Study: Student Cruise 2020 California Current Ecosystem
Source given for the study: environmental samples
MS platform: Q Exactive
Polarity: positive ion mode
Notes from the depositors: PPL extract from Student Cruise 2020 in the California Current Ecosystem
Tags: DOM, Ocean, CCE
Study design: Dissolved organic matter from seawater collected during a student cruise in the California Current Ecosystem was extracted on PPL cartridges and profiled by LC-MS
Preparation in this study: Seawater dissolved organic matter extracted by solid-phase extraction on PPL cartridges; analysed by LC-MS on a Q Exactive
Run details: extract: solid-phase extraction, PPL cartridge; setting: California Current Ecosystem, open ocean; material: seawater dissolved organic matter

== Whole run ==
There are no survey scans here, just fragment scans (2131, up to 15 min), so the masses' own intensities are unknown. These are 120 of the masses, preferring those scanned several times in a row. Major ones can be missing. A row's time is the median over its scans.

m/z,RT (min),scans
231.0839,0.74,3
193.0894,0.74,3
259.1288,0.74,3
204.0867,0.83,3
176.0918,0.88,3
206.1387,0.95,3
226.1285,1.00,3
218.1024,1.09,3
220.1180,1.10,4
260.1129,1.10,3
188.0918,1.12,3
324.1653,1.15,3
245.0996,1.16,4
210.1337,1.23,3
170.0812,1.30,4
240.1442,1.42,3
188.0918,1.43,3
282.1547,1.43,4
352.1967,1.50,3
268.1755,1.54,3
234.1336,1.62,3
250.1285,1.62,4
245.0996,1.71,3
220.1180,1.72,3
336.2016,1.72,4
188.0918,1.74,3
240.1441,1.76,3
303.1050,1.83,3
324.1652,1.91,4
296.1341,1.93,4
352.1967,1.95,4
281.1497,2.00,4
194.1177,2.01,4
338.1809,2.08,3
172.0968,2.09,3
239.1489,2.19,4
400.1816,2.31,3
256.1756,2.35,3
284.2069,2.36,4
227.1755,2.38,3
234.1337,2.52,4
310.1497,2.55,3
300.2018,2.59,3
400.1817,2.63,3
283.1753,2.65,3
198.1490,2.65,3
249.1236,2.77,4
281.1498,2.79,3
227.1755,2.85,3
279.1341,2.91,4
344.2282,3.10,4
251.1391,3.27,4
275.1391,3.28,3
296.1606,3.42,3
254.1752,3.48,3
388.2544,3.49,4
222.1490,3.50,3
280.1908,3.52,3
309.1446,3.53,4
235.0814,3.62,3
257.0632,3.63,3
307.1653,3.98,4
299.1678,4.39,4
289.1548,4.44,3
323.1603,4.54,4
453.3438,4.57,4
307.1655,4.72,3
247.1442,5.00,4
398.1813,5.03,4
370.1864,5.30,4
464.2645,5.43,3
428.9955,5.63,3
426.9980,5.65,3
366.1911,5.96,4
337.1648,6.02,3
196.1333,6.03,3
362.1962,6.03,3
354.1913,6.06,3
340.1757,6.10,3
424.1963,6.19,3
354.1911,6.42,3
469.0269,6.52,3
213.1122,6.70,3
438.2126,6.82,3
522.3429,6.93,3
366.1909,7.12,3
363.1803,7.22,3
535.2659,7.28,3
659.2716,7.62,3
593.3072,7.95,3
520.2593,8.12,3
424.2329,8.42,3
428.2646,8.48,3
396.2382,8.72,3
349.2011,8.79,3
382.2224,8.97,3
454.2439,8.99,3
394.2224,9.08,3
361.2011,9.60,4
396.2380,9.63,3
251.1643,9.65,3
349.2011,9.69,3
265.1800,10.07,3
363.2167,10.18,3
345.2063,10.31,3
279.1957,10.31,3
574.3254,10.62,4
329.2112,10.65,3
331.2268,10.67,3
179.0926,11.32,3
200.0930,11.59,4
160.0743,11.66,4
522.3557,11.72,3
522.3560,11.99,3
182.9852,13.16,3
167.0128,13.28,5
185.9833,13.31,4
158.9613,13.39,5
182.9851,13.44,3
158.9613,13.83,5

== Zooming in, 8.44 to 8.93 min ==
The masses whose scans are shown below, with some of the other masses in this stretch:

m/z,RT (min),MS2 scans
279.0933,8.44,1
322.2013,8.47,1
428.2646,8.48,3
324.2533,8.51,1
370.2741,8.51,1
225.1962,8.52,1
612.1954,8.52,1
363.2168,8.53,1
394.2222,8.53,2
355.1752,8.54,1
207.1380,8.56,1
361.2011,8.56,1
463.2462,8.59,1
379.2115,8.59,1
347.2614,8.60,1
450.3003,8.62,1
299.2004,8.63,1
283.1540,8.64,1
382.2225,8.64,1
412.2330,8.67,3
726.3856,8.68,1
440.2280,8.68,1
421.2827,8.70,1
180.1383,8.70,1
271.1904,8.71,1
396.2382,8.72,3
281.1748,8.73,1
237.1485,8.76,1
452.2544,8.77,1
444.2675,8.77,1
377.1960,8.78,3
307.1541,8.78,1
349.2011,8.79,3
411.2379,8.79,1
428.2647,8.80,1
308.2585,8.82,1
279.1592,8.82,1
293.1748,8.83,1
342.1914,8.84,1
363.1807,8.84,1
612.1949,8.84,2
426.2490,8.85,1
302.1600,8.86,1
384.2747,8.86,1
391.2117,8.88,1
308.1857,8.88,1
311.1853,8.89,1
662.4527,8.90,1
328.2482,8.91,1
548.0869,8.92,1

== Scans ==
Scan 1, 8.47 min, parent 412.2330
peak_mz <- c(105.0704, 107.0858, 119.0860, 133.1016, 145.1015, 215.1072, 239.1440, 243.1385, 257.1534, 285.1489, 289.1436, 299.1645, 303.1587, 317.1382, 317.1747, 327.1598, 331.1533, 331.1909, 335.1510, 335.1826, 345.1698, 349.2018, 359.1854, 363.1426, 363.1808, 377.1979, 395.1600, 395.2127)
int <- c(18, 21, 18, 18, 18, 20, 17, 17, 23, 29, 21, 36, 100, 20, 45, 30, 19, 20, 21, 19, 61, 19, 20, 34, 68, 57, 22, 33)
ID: Ion C21H34NO7+, likely [M+NH4]+ of C21H30O7; structure open.
Fragment ions: 105.0704 C8H9+ | 107.0858 C8H11+ | 119.0860 C9H11+ | 215.1072 C14H15O2+ | 285.1489 C18H21O3+ | 299.1645 C19H23O3+ | 327.1598 C20H23O4+ | 331.1909 C20H27O4+ | 335.1510 C18H23O6+ | 345.1698 C20H25O5+ | 349.2018 C20H29O5+ (CH5NO2 lost) | 363.1808 C20H27O6+ | 377.1979 C21H29O6+ (H2O + NH3 lost)

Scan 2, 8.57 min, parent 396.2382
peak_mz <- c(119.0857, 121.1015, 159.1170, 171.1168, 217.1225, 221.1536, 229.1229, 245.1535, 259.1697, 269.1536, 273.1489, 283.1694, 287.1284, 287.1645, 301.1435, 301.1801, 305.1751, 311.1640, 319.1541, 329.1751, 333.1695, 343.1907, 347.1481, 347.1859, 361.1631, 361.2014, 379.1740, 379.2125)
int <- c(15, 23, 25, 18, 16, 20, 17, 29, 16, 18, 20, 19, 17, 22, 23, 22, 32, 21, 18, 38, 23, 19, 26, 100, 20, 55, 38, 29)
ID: Ion C21H34NO6+, likely [M+NH4]+ of C21H30O6; structure open.
Fragment ions: 119.0857 C9H11+ | 121.1015 C9H13+ | 159.1170 C12H15+ | 171.1168 C13H15+ | 217.1225 C14H17O2+ (C7H17NO4 lost) | 221.1536 C14H21O2+ (C7H13NO4 lost) | 259.1697 C17H23O2+ (C4H11NO4 lost) | 283.1694 C19H23O2+ | 287.1645 C18H23O3+ | 301.1801 C19H25O3+ | 305.1751 C18H25O4+ (C3H9NO2 lost) | 329.1751 C20H25O4+ | 343.1907 C21H27O4+ (2 H2O + NH3 lost) | 347.1859 C20H27O5+ | 361.2014 C21H29O5+ (H2O + NH3 lost) | 379.2125 C21H31O6+ (NH3 lost)

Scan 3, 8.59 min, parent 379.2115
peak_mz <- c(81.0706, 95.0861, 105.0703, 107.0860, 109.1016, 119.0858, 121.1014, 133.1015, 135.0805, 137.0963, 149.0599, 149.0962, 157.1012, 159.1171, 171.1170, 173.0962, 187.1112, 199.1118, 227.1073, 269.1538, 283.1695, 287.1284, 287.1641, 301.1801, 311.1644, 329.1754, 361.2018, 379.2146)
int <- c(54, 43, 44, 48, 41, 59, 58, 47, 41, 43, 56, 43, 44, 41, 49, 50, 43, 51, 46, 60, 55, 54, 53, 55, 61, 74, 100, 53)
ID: The ion is C21H31O6+.
Fragment ions: 81.0706 C6H9+ | 95.0861 C7H11+ | 105.0703 C8H9+ | 107.0860 C8H11+ | 109.1016 C8H13+ | 119.0858 C9H11+ | 121.1014 C9H13+ | 135.0805 C9H11O+ | 137.0963 C9H13O+ | 149.0599 C9H9O2+ | 149.0962 C10H13O+ | 157.1012 C12H13+ | 159.1171 C12H15+ | 171.1170 C13H15+ | 173.0962 C12H13O+ | 199.1118 C14H15O+ (C7H16O5 lost) | 269.1538 C18H21O2+ | 283.1695 C19H23O2+ | 301.1801 C19H25O3+ (C2H6O3 lost) | 311.1644 C20H23O3+ | 329.1754 C20H25O4+ | 361.2018 C21H29O5+ (H2O lost) | 379.2146 C21H31O6+ precursor

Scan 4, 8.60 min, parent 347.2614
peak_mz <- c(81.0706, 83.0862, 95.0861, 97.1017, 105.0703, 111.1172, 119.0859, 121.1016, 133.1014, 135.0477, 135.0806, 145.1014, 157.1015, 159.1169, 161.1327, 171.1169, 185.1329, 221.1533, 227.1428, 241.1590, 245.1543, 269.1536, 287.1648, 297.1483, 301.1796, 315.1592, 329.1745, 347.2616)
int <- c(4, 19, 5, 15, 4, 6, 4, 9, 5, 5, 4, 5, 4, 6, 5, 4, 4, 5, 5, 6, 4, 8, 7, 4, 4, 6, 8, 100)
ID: Candidate ion formulas, none certain: C19H39O3S+ 0.10. By mass alone: 135.0806 C9H11O+, 121.1016 C9H13+, 119.0859 C9H11+, 111.1172 C8H15+, 105.0703 C8H9+, 97.1017 C7H13+, 95.0861 C7H11+, 83.0862 C6H11+, 81.0706 C6H9+.

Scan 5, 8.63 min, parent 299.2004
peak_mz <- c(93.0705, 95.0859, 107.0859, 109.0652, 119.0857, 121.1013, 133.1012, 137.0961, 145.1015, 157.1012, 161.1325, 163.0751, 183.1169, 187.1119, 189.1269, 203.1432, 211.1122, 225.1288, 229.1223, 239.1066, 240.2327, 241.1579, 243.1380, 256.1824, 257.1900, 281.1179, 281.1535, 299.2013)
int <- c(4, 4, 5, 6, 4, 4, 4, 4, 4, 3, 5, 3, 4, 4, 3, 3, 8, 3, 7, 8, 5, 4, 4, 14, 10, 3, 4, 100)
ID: Precursor loses C2H2O to 257.1900, C4H8 to 243.1380. By mass alone: 121.1013 C9H13+, 119.0857 C9H11+, 109.0652 C7H9O+, 107.0859 C8H11+, 95.0859 C7H11+, 93.0705 C7H9+.

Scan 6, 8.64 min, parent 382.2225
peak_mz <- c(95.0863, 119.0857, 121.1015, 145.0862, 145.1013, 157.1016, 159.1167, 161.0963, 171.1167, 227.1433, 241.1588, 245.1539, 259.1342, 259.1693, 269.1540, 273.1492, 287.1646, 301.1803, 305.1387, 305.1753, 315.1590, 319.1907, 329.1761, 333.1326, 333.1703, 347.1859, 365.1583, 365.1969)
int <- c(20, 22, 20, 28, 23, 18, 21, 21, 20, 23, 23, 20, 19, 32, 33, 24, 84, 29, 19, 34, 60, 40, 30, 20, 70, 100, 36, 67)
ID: Ion C20H32NO6+, likely [M+NH4]+ of C20H28O6; structure open.
Fragment ions: 95.0863 C7H11+ | 119.0857 C9H11+ | 121.1015 C9H13+ | 157.1016 C12H13+ | 159.1167 C12H15+ | 161.0963 C11H13O+ | 171.1167 C13H15+ | 241.1588 C17H21O+ | 245.1539 C16H21O2+ (C4H11NO4 lost) | 259.1693 C17H23O2+ (C3H9NO4 lost) | 269.1540 C18H21O2+ | 273.1492 C17H21O3+ | 287.1646 C18H23O3+ | 301.1803 C19H25O3+ | 305.1387 C17H21O5+ | 305.1753 C18H25O4+ (C2H7NO2 lost) | 319.1907 C19H27O4+ (CH5NO2 lost) | 329.1761 C20H25O4+ (2 H2O + NH3 lost) | 333.1703 C19H25O5+ | 347.1859 C20H27O5+ (H2O + NH3 lost) | 365.1969 C20H29O6+ (NH3 lost)

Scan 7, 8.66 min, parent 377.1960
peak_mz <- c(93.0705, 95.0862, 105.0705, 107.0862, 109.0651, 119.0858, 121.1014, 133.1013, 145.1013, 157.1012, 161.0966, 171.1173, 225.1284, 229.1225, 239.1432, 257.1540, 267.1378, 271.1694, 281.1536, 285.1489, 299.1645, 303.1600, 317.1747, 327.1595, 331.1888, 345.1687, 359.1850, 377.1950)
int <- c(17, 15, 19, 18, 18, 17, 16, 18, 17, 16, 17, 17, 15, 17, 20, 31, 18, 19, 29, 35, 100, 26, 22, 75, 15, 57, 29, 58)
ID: By mass alone: 171.1173 C13H15+, 121.1014 C9H13+, 119.0858 C9H11+, 109.0651 C7H9O+, 107.0862 C8H11+, 105.0705 C8H9+, 95.0862 C7H11+, 93.0705 C7H9+.

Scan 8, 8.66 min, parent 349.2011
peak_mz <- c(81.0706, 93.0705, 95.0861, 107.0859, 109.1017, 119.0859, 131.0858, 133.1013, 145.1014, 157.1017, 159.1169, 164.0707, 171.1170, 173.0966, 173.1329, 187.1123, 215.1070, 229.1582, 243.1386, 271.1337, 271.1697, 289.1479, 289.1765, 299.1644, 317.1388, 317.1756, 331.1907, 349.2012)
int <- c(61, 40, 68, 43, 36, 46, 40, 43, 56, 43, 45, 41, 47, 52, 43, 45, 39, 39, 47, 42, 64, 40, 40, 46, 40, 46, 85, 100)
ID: The ion is C20H29O5+.
Fragment ions: 81.0706 C6H9+ | 93.0705 C7H9+ | 95.0861 C7H11+ | 107.0859 C8H11+ | 109.1017 C8H13+ | 119.0859 C9H11+ | 131.0858 C10H11+ | 157.1017 C12H13+ (C8H16O5 lost) | 159.1169 C12H15+ (C8H14O5 lost) | 171.1170 C13H15+ (C7H14O5 lost) | 173.0966 C12H13O+ (C8H16O4 lost) | 173.1329 C13H17+ (C7H12O5 lost) | 187.1123 C13H15O+ (C7H14O4 lost) | 215.1070 C14H15O2+ (C6H14O3 lost) | 243.1386 C16H19O2+ (C4H10O3 lost) | 271.1337 C17H19O3+ | 271.1697 C18H23O2+ (C2H6O3 lost) | 299.1644 C19H23O3+ | 317.1756 C19H25O4+ (CH4O lost) | 331.1907 C20H27O4+ (H2O lost) | 349.2012 C20H29O5+ precursor

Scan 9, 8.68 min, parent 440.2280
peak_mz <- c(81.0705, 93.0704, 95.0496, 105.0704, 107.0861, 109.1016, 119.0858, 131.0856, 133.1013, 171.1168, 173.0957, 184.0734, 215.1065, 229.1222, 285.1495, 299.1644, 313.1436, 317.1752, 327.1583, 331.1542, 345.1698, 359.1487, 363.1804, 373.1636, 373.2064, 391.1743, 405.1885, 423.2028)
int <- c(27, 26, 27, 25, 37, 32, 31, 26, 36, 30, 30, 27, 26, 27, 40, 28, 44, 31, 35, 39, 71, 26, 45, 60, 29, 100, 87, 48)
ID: Ion C22H34NO8+, likely [M+NH4]+ of C22H30O8; structure open.
Fragment ions: 81.0705 C6H9+ | 93.0704 C7H9+ | 95.0496 C6H7O+ | 105.0704 C8H9+ | 107.0861 C8H11+ | 109.1016 C8H13+ | 119.0858 C9H11+ | 131.0856 C10H11+ | 171.1168 C13H15+ | 299.1644 C19H23O3+ | 313.1436 C19H21O4+ | 317.1752 C19H25O4+ (C3H9NO4 lost) | 331.1542 C19H23O5+ | 345.1698 C20H25O5+ | 363.1804 C20H27O6+ (C2H7NO2 lost) | 423.2028 C22H31O8+ (NH3 lost)

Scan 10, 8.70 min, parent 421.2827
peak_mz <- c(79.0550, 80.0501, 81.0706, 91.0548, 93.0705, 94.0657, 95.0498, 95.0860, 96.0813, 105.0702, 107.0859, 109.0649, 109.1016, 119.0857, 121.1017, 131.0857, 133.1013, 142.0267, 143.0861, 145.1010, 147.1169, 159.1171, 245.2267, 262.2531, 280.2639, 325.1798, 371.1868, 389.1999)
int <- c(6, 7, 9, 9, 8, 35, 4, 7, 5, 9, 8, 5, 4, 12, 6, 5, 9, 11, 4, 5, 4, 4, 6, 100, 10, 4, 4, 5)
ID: Ion C20H42N2O5P+, likely [M+H]+ of C20H41N2O5P; structure open. Class: Organic phosphoric acids and derivatives.
Fragment ions: 79.0550 C6H7+ | 80.0501 C5H6N+ | 81.0706 C6H9+ | 91.0548 C7H7+ | 93.0705 C7H9+ | 94.0657 C6H8N+ | 95.0498 C6H7O+ | 95.0860 C7H11+ | 96.0813 C6H10N+ | 105.0702 C8H9+ | 107.0859 C8H11+ | 109.0649 C7H9O+ | 109.1016 C8H13+ | 119.0857 C9H11+ | 121.1017 C9H13+ | 131.0857 C10H11+ | 142.0267 C2H9NO4P+ | 143.0861 C11H11+ | 245.2267 C18H29+ | 262.2531 C18H32N+ | 280.2639 C18H34NO+ (C2H8NO4P lost)
Chance of each structure for C20H41N2O5P [M+H]+: CCCCCCCCCC=CCCC=CC(O)C(N)COP(=O)(O)OCCN (in silico) 16% | something else 84%

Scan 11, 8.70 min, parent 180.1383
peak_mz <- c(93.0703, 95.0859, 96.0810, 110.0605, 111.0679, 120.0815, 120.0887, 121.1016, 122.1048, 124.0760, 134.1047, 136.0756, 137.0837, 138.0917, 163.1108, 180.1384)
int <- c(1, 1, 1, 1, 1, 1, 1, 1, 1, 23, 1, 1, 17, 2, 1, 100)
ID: The ion is C11H18NO+.
Fragment ions: 110.0605 C6H8NO+ (C5H10 lost) | 124.0760 C7H10NO+ (C4H8 lost) | 136.0756 C8H10NO+ (C3H8 lost) | 137.0837 C8H11NO+• | 138.0917 C8H12NO+ (C3H6 lost) | 180.1384 C11H18NO+ precursor

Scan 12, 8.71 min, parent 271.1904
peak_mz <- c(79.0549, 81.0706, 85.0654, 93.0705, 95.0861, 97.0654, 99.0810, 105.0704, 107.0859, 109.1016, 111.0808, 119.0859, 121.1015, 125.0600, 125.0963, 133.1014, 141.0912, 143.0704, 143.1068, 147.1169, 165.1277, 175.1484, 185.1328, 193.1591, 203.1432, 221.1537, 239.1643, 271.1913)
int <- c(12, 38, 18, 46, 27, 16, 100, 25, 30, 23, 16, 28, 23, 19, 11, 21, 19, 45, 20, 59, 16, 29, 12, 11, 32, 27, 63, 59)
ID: Ion C15H27O4+, likely [M+H]+ of C15H26O4; structure open.
Fragment ions: 79.0549 C6H7+ (C9H20O4 lost) | 81.0706 C6H9+ (C9H18O4 lost) | 85.0654 C5H9O+ (C10H18O3 lost) | 93.0705 C7H9+ (C8H18O4 lost) | 95.0861 C7H11+ (C8H16O4 lost) | 97.0654 C6H9O+ (C9H18O3 lost) | 99.0810 C6H11O+ (C9H16O3 lost) | 105.0704 C8H9+ | 107.0859 C8H11+ (C7H16O4 lost) | 109.1016 C8H13+ (C7H14O4 lost) | 111.0808 C7H11O+ (C8H16O3 lost) | 119.0859 C9H11+ | 121.1015 C9H13+ (C6H14O4 lost) | 125.0600 C7H9O2+ (C8H18O2 lost) | 125.0963 C8H13O+ (C7H14O3 lost) | 141.0912 C8H13O2+ (C7H14O2 lost) | 143.0704 C7H11O3+ (C8H16O lost) | 143.1068 C8H15O2+ (C7H12O2 lost) | 147.1169 C11H15+ | 165.1277 C11H17O+ (C4H10O3 lost) | 175.1484 C13H19+ | 185.1328 C14H17+ | 193.1591 C13H21O+ (C2H6O3 lost) | 203.1432 C14H19O+ | 221.1537 C14H21O2+ | 239.1643 C14H23O3+ (CH4O lost) | 271.1913 C15H27O4+ precursor

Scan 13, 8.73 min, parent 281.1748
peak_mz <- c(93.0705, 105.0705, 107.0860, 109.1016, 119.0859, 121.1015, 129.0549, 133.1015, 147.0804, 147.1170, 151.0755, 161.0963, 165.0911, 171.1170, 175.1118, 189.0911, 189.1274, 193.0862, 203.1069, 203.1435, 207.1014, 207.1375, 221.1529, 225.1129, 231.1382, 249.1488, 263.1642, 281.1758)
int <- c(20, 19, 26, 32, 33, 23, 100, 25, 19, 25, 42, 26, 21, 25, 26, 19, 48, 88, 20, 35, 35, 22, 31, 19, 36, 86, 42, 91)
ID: The ion is C16H25O4+.
Fragment ions: 93.0705 C7H9+ (C9H16O4 lost) | 105.0705 C8H9+ (C8H16O4 lost) | 107.0860 C8H11+ (C8H14O4 lost) | 109.1016 C8H13+ (C8H12O4 lost) | 119.0859 C9H11+ (C7H14O4 lost) | 121.1015 C9H13+ (C7H12O4 lost) | 129.0549 C6H9O3+ (C10H16O lost) | 147.0804 C10H11O+ (C6H14O3 lost) | 147.1170 C11H15+ (C5H10O4 lost) | 151.0755 C9H11O2+ (C7H14O2 lost) | 161.0963 C11H13O+ (C5H12O3 lost) | 165.0911 C10H13O2+ (C6H12O2 lost) | 171.1170 C13H15+ | 175.1118 C12H15O+ (C4H10O3 lost) | 189.1274 C13H17O+ (C3H8O3 lost) | 193.0862 C11H13O3+ (C5H12O lost) | 203.1069 C13H15O2+ | 203.1435 C14H19O+ (C2H6O3 lost) | 225.1129 C12H17O4+ (C4H8 lost) | 231.1382 C15H19O2+ | 249.1488 C15H21O3+ (CH4O lost) | 263.1642 C16H23O3+ (H2O lost) | 281.1758 C16H25O4+ precursor

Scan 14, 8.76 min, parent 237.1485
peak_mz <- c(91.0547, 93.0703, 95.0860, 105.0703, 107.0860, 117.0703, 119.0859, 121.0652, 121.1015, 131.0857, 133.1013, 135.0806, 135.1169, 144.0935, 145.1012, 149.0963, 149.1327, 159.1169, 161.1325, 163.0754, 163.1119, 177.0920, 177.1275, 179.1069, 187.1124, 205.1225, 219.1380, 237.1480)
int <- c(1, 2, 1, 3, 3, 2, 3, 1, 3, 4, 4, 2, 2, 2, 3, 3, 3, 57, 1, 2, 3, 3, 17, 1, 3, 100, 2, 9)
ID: Ion C14H21O3+, likely [M+H]+ of C14H20O3; structure open.
Fragment ions: 159.1169 C12H15+ (C2H6O3 lost) | 177.1275 C12H17O+ (C2H4O2 lost) | 205.1225 C13H17O2+ (CH4O lost) | 237.1480 C14H21O3+ precursor

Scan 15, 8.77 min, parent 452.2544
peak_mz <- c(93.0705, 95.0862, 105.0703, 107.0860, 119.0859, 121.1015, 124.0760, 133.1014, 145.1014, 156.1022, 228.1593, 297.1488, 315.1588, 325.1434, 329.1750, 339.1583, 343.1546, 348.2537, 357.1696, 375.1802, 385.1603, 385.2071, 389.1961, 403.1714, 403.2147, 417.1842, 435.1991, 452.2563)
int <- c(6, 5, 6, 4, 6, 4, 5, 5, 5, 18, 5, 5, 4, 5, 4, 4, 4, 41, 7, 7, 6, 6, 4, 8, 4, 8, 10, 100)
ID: Candidate ion formulas, none certain: C26H34N3O4+ 0.45. By mass alone: 156.1022 C8H14NO2+, 124.0760 C7H10NO+, 121.1015 C9H13+, 119.0859 C9H11+, 107.0860 C8H11+, 105.0703 C8H9+, 95.0862 C7H11+, 93.0705 C7H9+.

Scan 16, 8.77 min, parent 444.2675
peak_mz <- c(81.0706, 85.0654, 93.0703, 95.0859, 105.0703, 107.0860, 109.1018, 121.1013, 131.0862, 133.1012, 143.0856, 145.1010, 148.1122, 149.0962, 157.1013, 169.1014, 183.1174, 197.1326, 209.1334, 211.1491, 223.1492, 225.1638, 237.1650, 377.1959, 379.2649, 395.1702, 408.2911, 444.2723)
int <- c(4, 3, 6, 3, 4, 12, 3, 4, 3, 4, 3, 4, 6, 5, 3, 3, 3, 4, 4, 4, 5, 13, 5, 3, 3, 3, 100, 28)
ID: By mass alone: 149.0962 C10H13O+, 148.1122 C10H14N+, 107.0860 C8H11+, 93.0703 C7H9+.

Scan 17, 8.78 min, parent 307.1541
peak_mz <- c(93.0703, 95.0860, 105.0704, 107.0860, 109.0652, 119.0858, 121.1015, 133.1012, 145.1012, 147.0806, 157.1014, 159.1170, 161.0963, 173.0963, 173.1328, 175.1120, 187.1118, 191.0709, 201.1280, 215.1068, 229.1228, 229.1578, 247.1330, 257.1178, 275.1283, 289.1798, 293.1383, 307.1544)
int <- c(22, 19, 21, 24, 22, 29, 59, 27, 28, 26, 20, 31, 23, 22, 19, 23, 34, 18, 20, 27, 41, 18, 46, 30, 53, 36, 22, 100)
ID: The ion is C17H23O5+.
Fragment ions: 93.0703 C7H9+ | 95.0860 C7H11+ | 105.0704 C8H9+ | 107.0860 C8H11+ | 109.0652 C7H9O+ (C10H14O4 lost) | 119.0858 C9H11+ (C8H12O5 lost) | 121.1015 C9H13+ (C8H10O5 lost) | 147.0806 C10H11O+ (C7H12O4 lost) | 157.1014 C12H13+ (C5H10O5 lost) | 159.1170 C12H15+ (C5H8O5 lost) | 161.0963 C11H13O+ (C6H10O4 lost) | 173.0963 C12H13O+ (C5H10O4 lost) | 173.1328 C13H17+ (C4H6O5 lost) | 175.1120 C12H15O+ (C5H8O4 lost) | 187.1118 C13H15O+ (C4H8O4 lost) | 191.0709 C11H11O3+ (C6H12O2 lost) | 201.1280 C14H17O+ (C3H6O4 lost) | 215.1068 C14H15O2+ (C3H8O3 lost) | 229.1228 C15H17O2+ (C2H6O3 lost) | 247.1330 C15H19O3+ (C2H4O2 lost) | 257.1178 C16H17O3+ | 275.1283 C16H19O4+ (CH4O lost) | 307.1544 C17H23O5+ precursor

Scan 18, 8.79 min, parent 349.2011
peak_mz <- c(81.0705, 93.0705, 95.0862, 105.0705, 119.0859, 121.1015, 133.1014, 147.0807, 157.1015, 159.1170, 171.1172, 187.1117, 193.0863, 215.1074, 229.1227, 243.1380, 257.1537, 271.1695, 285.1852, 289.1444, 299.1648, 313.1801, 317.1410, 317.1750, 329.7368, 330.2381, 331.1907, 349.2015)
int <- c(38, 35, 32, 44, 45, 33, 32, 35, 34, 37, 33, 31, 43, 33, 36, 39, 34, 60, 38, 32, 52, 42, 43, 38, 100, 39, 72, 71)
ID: Ion C20H29O5+, likely [M+H]+ of C20H28O5; structure open.
Fragment ions: 81.0705 C6H9+ | 93.0705 C7H9+ | 95.0862 C7H11+ | 105.0705 C8H9+ | 119.0859 C9H11+ | 121.1015 C9H13+ | 147.0807 C10H11O+ | 157.1015 C12H13+ (C8H16O5 lost) | 159.1170 C12H15+ (C8H14O5 lost) | 171.1172 C13H15+ (C7H14O5 lost) | 187.1117 C13H15O+ (C7H14O4 lost) | 193.0863 C11H13O3+ (C9H16O2 lost) | 215.1074 C14H15O2+ (C6H14O3 lost) | 229.1227 C15H17O2+ (C5H12O3 lost) | 243.1380 C16H19O2+ (C4H10O3 lost) | 257.1537 C17H21O2+ (C3H8O3 lost) | 271.1695 C18H23O2+ (C2H6O3 lost) | 285.1852 C19H25O2+ (CH2O2 + H2O lost) | 289.1444 C17H21O4+ (C3H8O lost) | 299.1648 C19H23O3+ | 313.1801 C20H25O3+ (2 H2O lost) | 317.1750 C19H25O4+ (CH4O lost) | 331.1907 C20H27O4+ (H2O lost) | 349.2015 C20H29O5+ precursor

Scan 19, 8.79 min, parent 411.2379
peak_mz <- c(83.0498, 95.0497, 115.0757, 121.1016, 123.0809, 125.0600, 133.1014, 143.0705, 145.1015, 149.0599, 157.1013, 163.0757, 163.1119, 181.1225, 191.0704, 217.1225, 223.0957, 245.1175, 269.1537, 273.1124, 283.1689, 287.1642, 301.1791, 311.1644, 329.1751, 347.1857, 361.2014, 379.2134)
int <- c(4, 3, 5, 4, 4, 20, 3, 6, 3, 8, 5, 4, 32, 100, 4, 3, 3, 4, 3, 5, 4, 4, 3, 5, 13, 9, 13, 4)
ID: Ion C22H35O7+, likely [M+H]+ of C22H34O7; structure open.
Fragment ions: 83.0498 C5H7O+ | 115.0757 C6H11O2+ | 121.1016 C9H13+ | 125.0600 C7H9O2+ | 143.0705 C7H11O3+ | 149.0599 C9H9O2+ | 157.1013 C12H13+ | 163.1119 C11H15O+ | 181.1225 C11H17O2+ | 191.0704 C11H11O3+ | 311.1644 C20H23O3+ | 329.1751 C20H25O4+ | 347.1857 C20H27O5+ | 361.2014 C21H29O5+ | 379.2134 C21H31O6+ (CH4O lost)

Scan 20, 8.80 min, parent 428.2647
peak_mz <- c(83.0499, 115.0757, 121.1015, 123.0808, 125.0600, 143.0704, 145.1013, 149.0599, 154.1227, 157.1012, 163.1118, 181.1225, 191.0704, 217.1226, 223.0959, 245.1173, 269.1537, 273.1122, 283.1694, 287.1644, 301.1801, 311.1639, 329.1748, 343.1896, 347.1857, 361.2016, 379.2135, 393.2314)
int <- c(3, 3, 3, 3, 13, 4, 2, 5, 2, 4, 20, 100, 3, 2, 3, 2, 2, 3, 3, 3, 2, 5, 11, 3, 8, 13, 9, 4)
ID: Appears at about the same time as scan 19, and the two masses fit one molecule, C22H34O7, as [M+H]+ there and [M+NH4]+ here. So this ion is probably C22H38NO7+.
Fragment ions: 125.0600 C7H9O2+ | 143.0704 C7H11O3+ | 149.0599 C9H9O2+ | 163.1118 C11H15O+ | 181.1225 C11H17O2+ | 329.1748 C20H25O4+ | 347.1857 C20H27O5+ | 361.2016 C21H29O5+ | 379.2135 C21H31O6+

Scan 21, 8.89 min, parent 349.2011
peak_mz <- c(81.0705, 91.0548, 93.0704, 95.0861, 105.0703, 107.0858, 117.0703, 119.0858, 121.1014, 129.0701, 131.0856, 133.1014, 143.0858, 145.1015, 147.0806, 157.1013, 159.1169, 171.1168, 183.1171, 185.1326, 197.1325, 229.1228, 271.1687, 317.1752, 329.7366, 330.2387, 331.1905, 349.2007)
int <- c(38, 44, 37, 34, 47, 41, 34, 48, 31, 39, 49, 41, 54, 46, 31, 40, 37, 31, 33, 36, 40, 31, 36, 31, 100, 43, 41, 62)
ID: Ion C20H29O5+, likely [M+H]+ of C20H28O5; structure open.
Fragment ions: 81.0705 C6H9+ | 91.0548 C7H7+ | 93.0704 C7H9+ | 95.0861 C7H11+ | 105.0703 C8H9+ | 107.0858 C8H11+ | 117.0703 C9H9+ | 119.0858 C9H11+ | 121.1014 C9H13+ | 129.0701 C10H9+ | 131.0856 C10H11+ | 143.0858 C11H11+ | 147.0806 C10H11O+ | 157.1013 C12H13+ (C8H16O5 lost) | 159.1169 C12H15+ (C8H14O5 lost) | 171.1168 C13H15+ (C7H14O5 lost) | 183.1171 C14H15+ (C6H14O5 lost) | 185.1326 C14H17+ (C6H12O5 lost) | 197.1325 C15H17+ (C5H12O5 lost) | 229.1228 C15H17O2+ (C5H12O3 lost) | 317.1752 C19H25O4+ (CH4O lost) | 349.2007 C20H29O5+ precursor

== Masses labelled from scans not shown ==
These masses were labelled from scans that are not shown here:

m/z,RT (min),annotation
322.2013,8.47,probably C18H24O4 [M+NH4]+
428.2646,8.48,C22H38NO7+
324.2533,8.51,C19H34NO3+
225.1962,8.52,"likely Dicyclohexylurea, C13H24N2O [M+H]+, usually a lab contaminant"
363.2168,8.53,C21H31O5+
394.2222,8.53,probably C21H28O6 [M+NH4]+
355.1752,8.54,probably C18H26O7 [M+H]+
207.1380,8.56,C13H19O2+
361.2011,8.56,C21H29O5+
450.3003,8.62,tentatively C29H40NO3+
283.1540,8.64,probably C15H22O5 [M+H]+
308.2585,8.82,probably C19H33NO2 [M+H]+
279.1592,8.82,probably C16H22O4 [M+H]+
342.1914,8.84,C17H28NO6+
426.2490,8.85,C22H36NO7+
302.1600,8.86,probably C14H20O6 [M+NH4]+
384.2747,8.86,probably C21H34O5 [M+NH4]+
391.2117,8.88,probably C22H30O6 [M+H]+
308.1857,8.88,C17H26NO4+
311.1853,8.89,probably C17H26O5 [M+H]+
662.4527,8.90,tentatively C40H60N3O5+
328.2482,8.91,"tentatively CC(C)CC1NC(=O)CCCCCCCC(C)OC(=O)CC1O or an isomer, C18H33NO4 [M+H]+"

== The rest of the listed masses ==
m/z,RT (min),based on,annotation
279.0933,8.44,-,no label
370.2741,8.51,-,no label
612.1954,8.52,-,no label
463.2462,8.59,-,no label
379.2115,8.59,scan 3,C21H31O6+
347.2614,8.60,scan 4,no label
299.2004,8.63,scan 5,no label
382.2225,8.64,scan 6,probably C20H28O6 [M+NH4]+
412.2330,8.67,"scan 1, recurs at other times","probably C21H30O7 [M+NH4]+ (perhaps background, or a peak's tail)"
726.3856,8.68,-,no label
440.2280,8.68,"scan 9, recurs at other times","probably C22H30O8 [M+NH4]+ (perhaps background, or a peak's tail)"
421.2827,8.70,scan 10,probably C20H41N2O5P [M+H]+
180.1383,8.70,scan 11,C11H18NO+
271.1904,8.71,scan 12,probably C15H26O4 [M+H]+
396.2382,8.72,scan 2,probably C21H30O6 [M+NH4]+
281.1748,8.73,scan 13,C16H25O4+
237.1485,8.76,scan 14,probably C14H20O3 [M+H]+
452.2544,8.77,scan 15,no label
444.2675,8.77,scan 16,no label
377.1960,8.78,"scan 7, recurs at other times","no label (perhaps background, or a peak's tail)"
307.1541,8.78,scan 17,C17H23O5+
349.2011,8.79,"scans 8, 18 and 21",probably C20H28O5 [M+H]+
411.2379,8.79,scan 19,probably C22H34O7 [M+H]+
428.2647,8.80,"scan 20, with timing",probably [M+NH4]+ of the molecule that gives 411.2379 (C22H34O7)
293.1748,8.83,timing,probably [M+H-H2O]+ of the molecule that gives 311.1853 (C17H26O5)
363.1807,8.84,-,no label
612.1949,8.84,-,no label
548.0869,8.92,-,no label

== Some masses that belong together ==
- At 8.79 min, 2 masses probably come from one molecule, C22H34O7: 411.2379 [M+H]+ and 428.2647 [M+NH4]+.
- At 8.89 min, 2 masses probably come from one molecule, C17H26O5: 311.1853 [M+H]+ and 293.1748 [M+H-H2O]+.